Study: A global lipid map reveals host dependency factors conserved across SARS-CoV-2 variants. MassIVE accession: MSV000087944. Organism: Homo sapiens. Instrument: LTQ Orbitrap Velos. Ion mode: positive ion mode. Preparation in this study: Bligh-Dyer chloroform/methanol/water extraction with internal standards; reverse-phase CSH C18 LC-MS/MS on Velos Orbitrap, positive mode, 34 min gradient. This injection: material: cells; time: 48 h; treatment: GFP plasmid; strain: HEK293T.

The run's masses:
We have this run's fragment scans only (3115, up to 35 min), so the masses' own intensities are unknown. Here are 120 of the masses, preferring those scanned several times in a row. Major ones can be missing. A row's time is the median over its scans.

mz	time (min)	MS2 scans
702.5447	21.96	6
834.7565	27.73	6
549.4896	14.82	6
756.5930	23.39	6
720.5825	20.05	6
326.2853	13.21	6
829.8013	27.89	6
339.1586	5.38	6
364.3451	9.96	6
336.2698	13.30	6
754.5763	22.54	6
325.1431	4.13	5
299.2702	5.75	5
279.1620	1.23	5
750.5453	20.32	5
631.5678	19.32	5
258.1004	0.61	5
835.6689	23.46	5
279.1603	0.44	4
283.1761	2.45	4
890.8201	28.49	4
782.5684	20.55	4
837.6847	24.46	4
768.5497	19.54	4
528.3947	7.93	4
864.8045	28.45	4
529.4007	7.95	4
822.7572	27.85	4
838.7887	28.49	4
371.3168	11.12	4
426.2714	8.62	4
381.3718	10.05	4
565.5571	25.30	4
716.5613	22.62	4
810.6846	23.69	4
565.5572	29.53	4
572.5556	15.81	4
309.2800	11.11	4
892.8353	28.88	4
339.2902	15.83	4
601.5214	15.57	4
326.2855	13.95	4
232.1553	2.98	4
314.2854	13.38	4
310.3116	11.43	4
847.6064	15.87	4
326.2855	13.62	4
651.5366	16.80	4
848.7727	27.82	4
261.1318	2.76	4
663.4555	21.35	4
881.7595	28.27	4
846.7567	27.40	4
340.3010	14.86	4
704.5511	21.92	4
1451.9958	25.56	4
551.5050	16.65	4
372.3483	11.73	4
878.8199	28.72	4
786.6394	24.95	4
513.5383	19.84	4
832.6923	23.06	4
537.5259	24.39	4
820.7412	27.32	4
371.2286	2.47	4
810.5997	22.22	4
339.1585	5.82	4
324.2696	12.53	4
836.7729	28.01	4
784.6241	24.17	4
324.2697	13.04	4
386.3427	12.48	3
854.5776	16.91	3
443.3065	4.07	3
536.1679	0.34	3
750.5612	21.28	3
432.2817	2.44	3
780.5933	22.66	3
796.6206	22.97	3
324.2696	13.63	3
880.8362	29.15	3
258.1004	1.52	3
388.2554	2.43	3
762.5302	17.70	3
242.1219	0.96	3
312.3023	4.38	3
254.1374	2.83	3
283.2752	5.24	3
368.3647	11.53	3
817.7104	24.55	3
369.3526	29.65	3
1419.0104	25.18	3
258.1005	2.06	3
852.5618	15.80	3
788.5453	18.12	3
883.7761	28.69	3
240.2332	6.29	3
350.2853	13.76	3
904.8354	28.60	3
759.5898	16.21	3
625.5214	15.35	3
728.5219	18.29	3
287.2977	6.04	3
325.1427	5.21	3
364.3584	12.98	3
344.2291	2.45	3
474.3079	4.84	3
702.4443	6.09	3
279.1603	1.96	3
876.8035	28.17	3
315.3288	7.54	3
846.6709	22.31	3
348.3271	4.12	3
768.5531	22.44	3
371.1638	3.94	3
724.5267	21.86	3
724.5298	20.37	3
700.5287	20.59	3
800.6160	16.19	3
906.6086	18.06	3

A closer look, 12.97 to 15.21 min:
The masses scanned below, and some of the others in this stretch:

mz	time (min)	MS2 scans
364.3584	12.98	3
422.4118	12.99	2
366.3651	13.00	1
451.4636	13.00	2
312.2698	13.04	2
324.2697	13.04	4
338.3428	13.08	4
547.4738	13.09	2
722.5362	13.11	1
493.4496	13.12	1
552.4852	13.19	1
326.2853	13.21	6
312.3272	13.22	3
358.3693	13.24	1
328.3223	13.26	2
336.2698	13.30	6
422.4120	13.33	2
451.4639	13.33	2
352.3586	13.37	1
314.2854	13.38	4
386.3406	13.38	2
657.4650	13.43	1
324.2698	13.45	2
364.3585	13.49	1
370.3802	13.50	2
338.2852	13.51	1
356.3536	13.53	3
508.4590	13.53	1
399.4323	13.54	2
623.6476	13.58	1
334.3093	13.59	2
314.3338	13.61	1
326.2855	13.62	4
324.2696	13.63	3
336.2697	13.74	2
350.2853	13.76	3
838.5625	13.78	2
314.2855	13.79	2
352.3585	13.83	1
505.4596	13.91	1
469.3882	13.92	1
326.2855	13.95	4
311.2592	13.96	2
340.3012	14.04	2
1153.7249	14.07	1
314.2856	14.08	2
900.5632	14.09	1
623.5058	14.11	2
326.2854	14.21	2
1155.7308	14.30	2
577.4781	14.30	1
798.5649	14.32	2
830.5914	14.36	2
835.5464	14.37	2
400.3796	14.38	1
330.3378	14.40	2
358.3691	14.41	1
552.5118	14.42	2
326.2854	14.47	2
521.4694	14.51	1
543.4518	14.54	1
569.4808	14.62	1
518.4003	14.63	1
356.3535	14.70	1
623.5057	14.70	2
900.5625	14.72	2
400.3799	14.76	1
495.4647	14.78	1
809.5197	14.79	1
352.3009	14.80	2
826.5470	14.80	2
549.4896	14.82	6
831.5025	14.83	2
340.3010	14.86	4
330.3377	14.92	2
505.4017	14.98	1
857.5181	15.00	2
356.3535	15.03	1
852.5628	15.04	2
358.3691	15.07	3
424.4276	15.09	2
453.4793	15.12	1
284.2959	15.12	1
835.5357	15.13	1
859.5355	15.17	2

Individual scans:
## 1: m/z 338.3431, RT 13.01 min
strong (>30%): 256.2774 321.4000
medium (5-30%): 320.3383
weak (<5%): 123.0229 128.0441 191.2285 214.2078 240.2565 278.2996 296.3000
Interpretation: Tentative composition C22H44NO+. This scan alone may not settle the call. Much of the strong signal is not assigned to this ion.

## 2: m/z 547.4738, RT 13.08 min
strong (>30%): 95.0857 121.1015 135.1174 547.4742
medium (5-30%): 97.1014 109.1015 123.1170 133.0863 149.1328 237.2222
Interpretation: Fragment formulas: 121.1015 C9H13+, 95.0857 C7H11+. Tentative composition C35H63O4+.

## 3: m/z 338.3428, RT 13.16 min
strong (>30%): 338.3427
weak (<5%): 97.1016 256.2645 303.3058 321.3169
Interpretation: Precursor loses NH3 to 321.3169, H2O + NH3 to 303.3058. Peaks explained: 321.3169 C22H41O+, 303.3058 C22H39+, 256.2645 C16H34NO+. Likely formula C22H43NO ([M+H]+, ion C22H44NO+).

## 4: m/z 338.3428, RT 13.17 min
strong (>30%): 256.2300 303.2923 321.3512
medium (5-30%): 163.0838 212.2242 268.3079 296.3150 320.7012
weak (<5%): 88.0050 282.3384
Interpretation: Composition C22H44NO+; not identified further. This scan alone may not settle the call. Much of the strong signal is not assigned to this ion.

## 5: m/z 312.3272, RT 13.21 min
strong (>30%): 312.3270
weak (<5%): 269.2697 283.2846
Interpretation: Tentative composition C20H42NO+. This scan alone may not settle the call.

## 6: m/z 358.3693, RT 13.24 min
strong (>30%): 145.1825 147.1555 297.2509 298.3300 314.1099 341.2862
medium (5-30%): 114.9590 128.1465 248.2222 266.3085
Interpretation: Tentative composition C22H48NO2+. This scan alone may not settle the call.

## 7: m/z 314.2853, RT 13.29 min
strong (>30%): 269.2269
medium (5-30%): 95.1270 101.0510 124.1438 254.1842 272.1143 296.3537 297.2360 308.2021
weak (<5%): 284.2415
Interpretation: Precursor loses C2H7N to 269.2269. Tentative composition C22H36N+.

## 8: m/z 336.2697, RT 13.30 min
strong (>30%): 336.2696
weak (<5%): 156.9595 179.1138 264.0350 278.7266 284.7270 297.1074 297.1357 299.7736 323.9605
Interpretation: Tentative composition C24H34N+. This scan alone may not settle the call.

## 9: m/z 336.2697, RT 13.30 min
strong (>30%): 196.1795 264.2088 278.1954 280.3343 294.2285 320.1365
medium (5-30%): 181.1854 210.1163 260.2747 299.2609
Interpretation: Tentative composition C24H34N+. Much of the strong signal is not assigned to this ion.

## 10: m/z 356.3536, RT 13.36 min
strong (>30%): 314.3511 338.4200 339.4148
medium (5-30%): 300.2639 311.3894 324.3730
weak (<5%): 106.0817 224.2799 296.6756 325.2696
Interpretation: Tentative composition C22H46NO2+. Much of the strong signal is not assigned to this ion.

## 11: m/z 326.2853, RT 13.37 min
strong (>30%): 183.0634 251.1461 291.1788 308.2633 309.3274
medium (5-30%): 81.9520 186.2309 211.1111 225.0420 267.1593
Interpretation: Tentative composition C23H36N+. This scan alone may not settle the call. Much of the strong signal is not assigned to this ion.

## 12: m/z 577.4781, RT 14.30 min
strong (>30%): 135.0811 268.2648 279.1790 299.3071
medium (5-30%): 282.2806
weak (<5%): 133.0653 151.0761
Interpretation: Assigned product ions: 299.3071 C18H39N2O+, 279.1790 C17H27OS+, 268.2648 C17H34NO+, 135.0811 C9H11O+. Ion C35H65N2O2S+; neutral C35H64N2O2S, RDBE 5; structure open.

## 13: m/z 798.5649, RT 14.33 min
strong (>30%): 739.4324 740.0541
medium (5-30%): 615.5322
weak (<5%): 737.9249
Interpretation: Tentative composition C42H82NNaO9P+. This scan alone may not settle the call. Much of the strong signal is not assigned to this ion.

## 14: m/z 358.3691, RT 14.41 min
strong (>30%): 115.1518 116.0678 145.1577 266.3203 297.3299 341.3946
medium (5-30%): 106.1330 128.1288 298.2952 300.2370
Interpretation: Tentative composition C22H48NO2+. Much of the strong signal is not assigned to this ion.

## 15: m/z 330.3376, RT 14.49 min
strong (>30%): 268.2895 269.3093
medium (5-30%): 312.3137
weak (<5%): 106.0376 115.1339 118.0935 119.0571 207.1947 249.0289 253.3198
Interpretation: Tentative composition C20H44NO2+. This scan alone may not settle the call. Much of the strong signal is not assigned to this ion.

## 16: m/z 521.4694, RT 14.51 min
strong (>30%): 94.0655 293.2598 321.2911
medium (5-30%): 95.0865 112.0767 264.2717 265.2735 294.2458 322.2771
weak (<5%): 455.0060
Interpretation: By mass alone: 94.0655 C6H8N+. Ranked ion formulas (unconfirmed): C32H61N2O3+ 0.46. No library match.

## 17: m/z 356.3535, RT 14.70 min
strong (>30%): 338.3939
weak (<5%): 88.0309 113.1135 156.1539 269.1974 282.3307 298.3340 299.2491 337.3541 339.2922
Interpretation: Tentative composition C22H46NO2+. Much of the strong signal is not assigned to this ion.

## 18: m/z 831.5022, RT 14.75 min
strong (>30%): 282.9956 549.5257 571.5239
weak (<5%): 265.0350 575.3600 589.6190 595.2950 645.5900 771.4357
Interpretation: Tentative composition C41H77NaO13P+. This scan alone may not settle the call.

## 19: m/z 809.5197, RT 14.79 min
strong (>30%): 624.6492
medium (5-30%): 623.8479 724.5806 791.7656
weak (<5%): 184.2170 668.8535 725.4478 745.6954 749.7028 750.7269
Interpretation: Tentative composition C41H78O13P+. This ion alone may not settle the call. Much of the strong signal is not assigned to this ion.

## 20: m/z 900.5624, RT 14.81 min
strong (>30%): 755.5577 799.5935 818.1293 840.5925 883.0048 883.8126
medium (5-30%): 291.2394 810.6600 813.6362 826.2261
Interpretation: Tentative composition C47H83NO13P+. This ion alone may not settle the call. Much of the strong signal is not assigned to this ion.

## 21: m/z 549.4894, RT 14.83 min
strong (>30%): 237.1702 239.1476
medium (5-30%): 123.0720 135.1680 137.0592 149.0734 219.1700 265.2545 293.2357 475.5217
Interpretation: Composition C35H65O4+; not identified further. This scan alone may not settle the call. Much of the strong signal is not assigned to this ion.

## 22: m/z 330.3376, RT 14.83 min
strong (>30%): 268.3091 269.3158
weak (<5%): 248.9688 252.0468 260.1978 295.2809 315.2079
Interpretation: Tentative composition C20H44NO2+. Much of the strong signal is not assigned to this ion.

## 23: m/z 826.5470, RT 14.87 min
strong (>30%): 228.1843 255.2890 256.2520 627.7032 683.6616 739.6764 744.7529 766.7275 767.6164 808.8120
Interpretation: Tentative composition C41H81NO13P+. This ion alone may not settle the call. Much of the strong signal is not assigned to this ion.

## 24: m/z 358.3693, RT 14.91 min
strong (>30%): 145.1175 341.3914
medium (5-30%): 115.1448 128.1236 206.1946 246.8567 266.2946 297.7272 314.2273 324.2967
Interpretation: Tentative composition C22H48NO2+. This scan alone may not settle the call. Much of the strong signal is not assigned to this ion.

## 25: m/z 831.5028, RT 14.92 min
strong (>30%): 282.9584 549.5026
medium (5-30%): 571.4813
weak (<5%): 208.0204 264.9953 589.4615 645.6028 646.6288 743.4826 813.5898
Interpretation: Tentative composition C41H77NaO13P+. This scan alone may not settle the call.

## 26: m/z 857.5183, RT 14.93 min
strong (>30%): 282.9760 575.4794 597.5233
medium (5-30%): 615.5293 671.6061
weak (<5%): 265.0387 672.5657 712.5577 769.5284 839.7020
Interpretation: Tentative composition C43H79NaO13P+. This scan alone may not settle the call.

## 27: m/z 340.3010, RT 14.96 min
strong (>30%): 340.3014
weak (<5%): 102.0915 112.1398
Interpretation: Composition C24H38N+; not identified further. This scan alone may not settle the call.

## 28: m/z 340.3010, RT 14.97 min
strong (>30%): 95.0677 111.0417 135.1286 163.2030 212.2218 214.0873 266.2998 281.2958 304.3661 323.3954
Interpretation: Composition C24H38N+; not identified further. This scan alone may not settle the call. Much of the strong signal is not assigned to this ion.

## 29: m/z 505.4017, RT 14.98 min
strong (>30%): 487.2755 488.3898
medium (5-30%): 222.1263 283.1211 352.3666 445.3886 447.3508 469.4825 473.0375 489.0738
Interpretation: Tentative composition C30H53N2O4+. This scan alone may not settle the call. Much of the strong signal is not assigned to this ion.

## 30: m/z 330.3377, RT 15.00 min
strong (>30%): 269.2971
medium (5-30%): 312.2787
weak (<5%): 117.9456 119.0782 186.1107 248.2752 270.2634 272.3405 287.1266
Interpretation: Composition C20H44NO2+; not identified further. Much of the strong signal is not assigned to this ion.

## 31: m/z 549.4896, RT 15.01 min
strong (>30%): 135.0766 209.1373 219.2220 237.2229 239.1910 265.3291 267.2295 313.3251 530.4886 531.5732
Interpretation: Tentative composition C35H65O4+. Much of the strong signal is not assigned to this ion.

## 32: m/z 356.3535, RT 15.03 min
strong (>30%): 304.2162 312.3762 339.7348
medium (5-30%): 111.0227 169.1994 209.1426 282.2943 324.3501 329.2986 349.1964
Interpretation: Tentative composition C22H46NO2+.

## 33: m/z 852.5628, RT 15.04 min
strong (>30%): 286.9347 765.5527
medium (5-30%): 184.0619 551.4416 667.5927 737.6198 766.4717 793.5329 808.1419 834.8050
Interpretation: Tentative composition C43H83NO13P+. This ion alone may not settle the call. Much of the strong signal is not assigned to this ion.

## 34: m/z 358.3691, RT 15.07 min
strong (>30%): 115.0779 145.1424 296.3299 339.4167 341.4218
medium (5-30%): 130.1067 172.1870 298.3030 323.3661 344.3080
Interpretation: Tentative composition C22H48NO2+. Much of the strong signal is not assigned to this ion.

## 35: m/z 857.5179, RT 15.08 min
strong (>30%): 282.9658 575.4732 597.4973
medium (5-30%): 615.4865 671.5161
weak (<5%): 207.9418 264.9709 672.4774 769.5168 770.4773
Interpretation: Tentative composition C43H79NaO13P+. This scan alone may not settle the call.

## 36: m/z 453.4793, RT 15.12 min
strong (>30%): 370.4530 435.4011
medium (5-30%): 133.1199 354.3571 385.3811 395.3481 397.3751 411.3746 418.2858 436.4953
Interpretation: Tentative composition C29H61N2O+. This scan alone may not settle the call. Much of the strong signal is not assigned to this ion.

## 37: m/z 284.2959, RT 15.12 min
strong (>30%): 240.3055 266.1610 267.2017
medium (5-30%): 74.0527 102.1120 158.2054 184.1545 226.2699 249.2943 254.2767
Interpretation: Tentative composition C18H38NO+. Much of the strong signal is not assigned to this ion.

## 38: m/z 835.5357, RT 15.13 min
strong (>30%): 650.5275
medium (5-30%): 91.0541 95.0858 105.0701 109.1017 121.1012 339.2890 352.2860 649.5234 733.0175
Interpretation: Tentative composition C48H76NaO10+. This scan alone may not settle the call.

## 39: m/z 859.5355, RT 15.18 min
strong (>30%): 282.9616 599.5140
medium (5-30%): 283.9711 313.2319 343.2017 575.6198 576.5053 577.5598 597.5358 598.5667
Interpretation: Tentative composition C45H80O13P+.

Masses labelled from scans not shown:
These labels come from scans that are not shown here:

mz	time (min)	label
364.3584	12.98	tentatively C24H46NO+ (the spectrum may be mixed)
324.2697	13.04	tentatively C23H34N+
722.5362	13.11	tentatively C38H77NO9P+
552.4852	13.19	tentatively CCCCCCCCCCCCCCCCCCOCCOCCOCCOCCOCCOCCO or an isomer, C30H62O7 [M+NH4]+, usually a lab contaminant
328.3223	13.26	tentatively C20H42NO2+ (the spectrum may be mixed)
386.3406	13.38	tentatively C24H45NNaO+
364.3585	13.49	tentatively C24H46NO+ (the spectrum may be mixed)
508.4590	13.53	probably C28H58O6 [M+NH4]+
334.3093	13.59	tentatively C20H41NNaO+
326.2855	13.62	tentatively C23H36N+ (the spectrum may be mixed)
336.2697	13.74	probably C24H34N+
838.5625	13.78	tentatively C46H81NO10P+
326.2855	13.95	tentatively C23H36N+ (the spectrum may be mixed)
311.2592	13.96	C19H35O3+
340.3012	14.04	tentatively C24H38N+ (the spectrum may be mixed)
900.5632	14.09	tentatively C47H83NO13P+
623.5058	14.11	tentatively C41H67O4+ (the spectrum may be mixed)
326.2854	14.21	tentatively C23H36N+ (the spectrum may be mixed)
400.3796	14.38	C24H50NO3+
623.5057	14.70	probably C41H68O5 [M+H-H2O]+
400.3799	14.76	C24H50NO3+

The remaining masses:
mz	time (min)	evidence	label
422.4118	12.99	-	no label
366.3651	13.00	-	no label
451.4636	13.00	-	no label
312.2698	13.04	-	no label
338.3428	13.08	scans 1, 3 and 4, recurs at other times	probably C22H43NO [M+H]+ (perhaps background, or a peak's tail)
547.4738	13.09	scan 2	tentatively C35H63O4+
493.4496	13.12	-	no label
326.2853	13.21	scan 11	tentatively C23H36N+ (the spectrum may be mixed)
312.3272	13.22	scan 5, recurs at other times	tentatively C20H42NO+ (perhaps background, or a peak's tail)
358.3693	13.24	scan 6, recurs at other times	tentatively C22H48NO2+ (perhaps background, or a peak's tail)
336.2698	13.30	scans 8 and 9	tentatively C24H34N+
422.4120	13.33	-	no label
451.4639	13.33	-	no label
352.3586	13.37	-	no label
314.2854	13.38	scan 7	tentatively C22H36N+
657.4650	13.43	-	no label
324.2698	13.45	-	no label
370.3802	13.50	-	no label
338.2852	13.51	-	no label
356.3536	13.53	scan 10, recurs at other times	tentatively C22H46NO2+ (the spectrum may be mixed) (perhaps background, or a peak's tail)
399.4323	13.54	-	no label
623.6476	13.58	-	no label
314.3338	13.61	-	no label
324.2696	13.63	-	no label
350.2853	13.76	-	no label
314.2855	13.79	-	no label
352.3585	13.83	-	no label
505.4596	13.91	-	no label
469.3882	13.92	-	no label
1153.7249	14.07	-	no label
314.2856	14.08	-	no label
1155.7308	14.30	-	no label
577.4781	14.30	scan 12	C35H65N2O2S+
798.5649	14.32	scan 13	tentatively C42H82NNaO9P+ (the spectrum may be mixed)
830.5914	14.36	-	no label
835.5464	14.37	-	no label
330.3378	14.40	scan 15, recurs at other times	tentatively C20H44NO2+ (the spectrum may be mixed) (perhaps background, or a peak's tail)
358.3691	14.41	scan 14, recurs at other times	tentatively C22H48NO2+ (the spectrum may be mixed) (perhaps background, or a peak's tail)
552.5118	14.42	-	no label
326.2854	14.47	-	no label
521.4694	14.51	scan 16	no label
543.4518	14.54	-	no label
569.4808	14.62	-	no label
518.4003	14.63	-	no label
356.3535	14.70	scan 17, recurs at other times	tentatively C22H46NO2+ (the spectrum may be mixed) (perhaps background, or a peak's tail)
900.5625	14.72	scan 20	tentatively C47H83NO13P+ (the spectrum may be mixed)
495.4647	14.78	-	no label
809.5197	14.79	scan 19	tentatively C41H78O13P+ (the spectrum may be mixed)
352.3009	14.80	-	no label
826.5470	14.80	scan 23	tentatively C41H81NO13P+ (the spectrum may be mixed)
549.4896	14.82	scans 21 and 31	probably C35H65O4+ (the spectrum may be mixed)
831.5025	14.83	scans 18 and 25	tentatively C41H77NaO13P+
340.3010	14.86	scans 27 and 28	probably C24H38N+
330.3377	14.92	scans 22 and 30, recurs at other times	tentatively C20H44NO2+ (the spectrum may be mixed) (perhaps background, or a peak's tail)
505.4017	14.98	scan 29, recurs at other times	tentatively C30H53N2O4+ (the spectrum may be mixed) (perhaps background, or a peak's tail)
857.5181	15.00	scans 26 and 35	tentatively C43H79NaO13P+
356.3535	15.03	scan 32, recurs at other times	tentatively C22H46NO2+ (perhaps background, or a peak's tail)
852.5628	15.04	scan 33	tentatively C43H83NO13P+ (the spectrum may be mixed)
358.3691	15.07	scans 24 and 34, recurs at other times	tentatively C22H48NO2+ (the spectrum may be mixed) (perhaps background, or a peak's tail)
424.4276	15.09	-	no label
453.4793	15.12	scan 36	tentatively C29H61N2O+ (the spectrum may be mixed)
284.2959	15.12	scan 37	tentatively C18H38NO+ (the spectrum may be mixed)
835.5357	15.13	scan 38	tentatively C48H76NaO10+
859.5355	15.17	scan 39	tentatively C45H80O13P+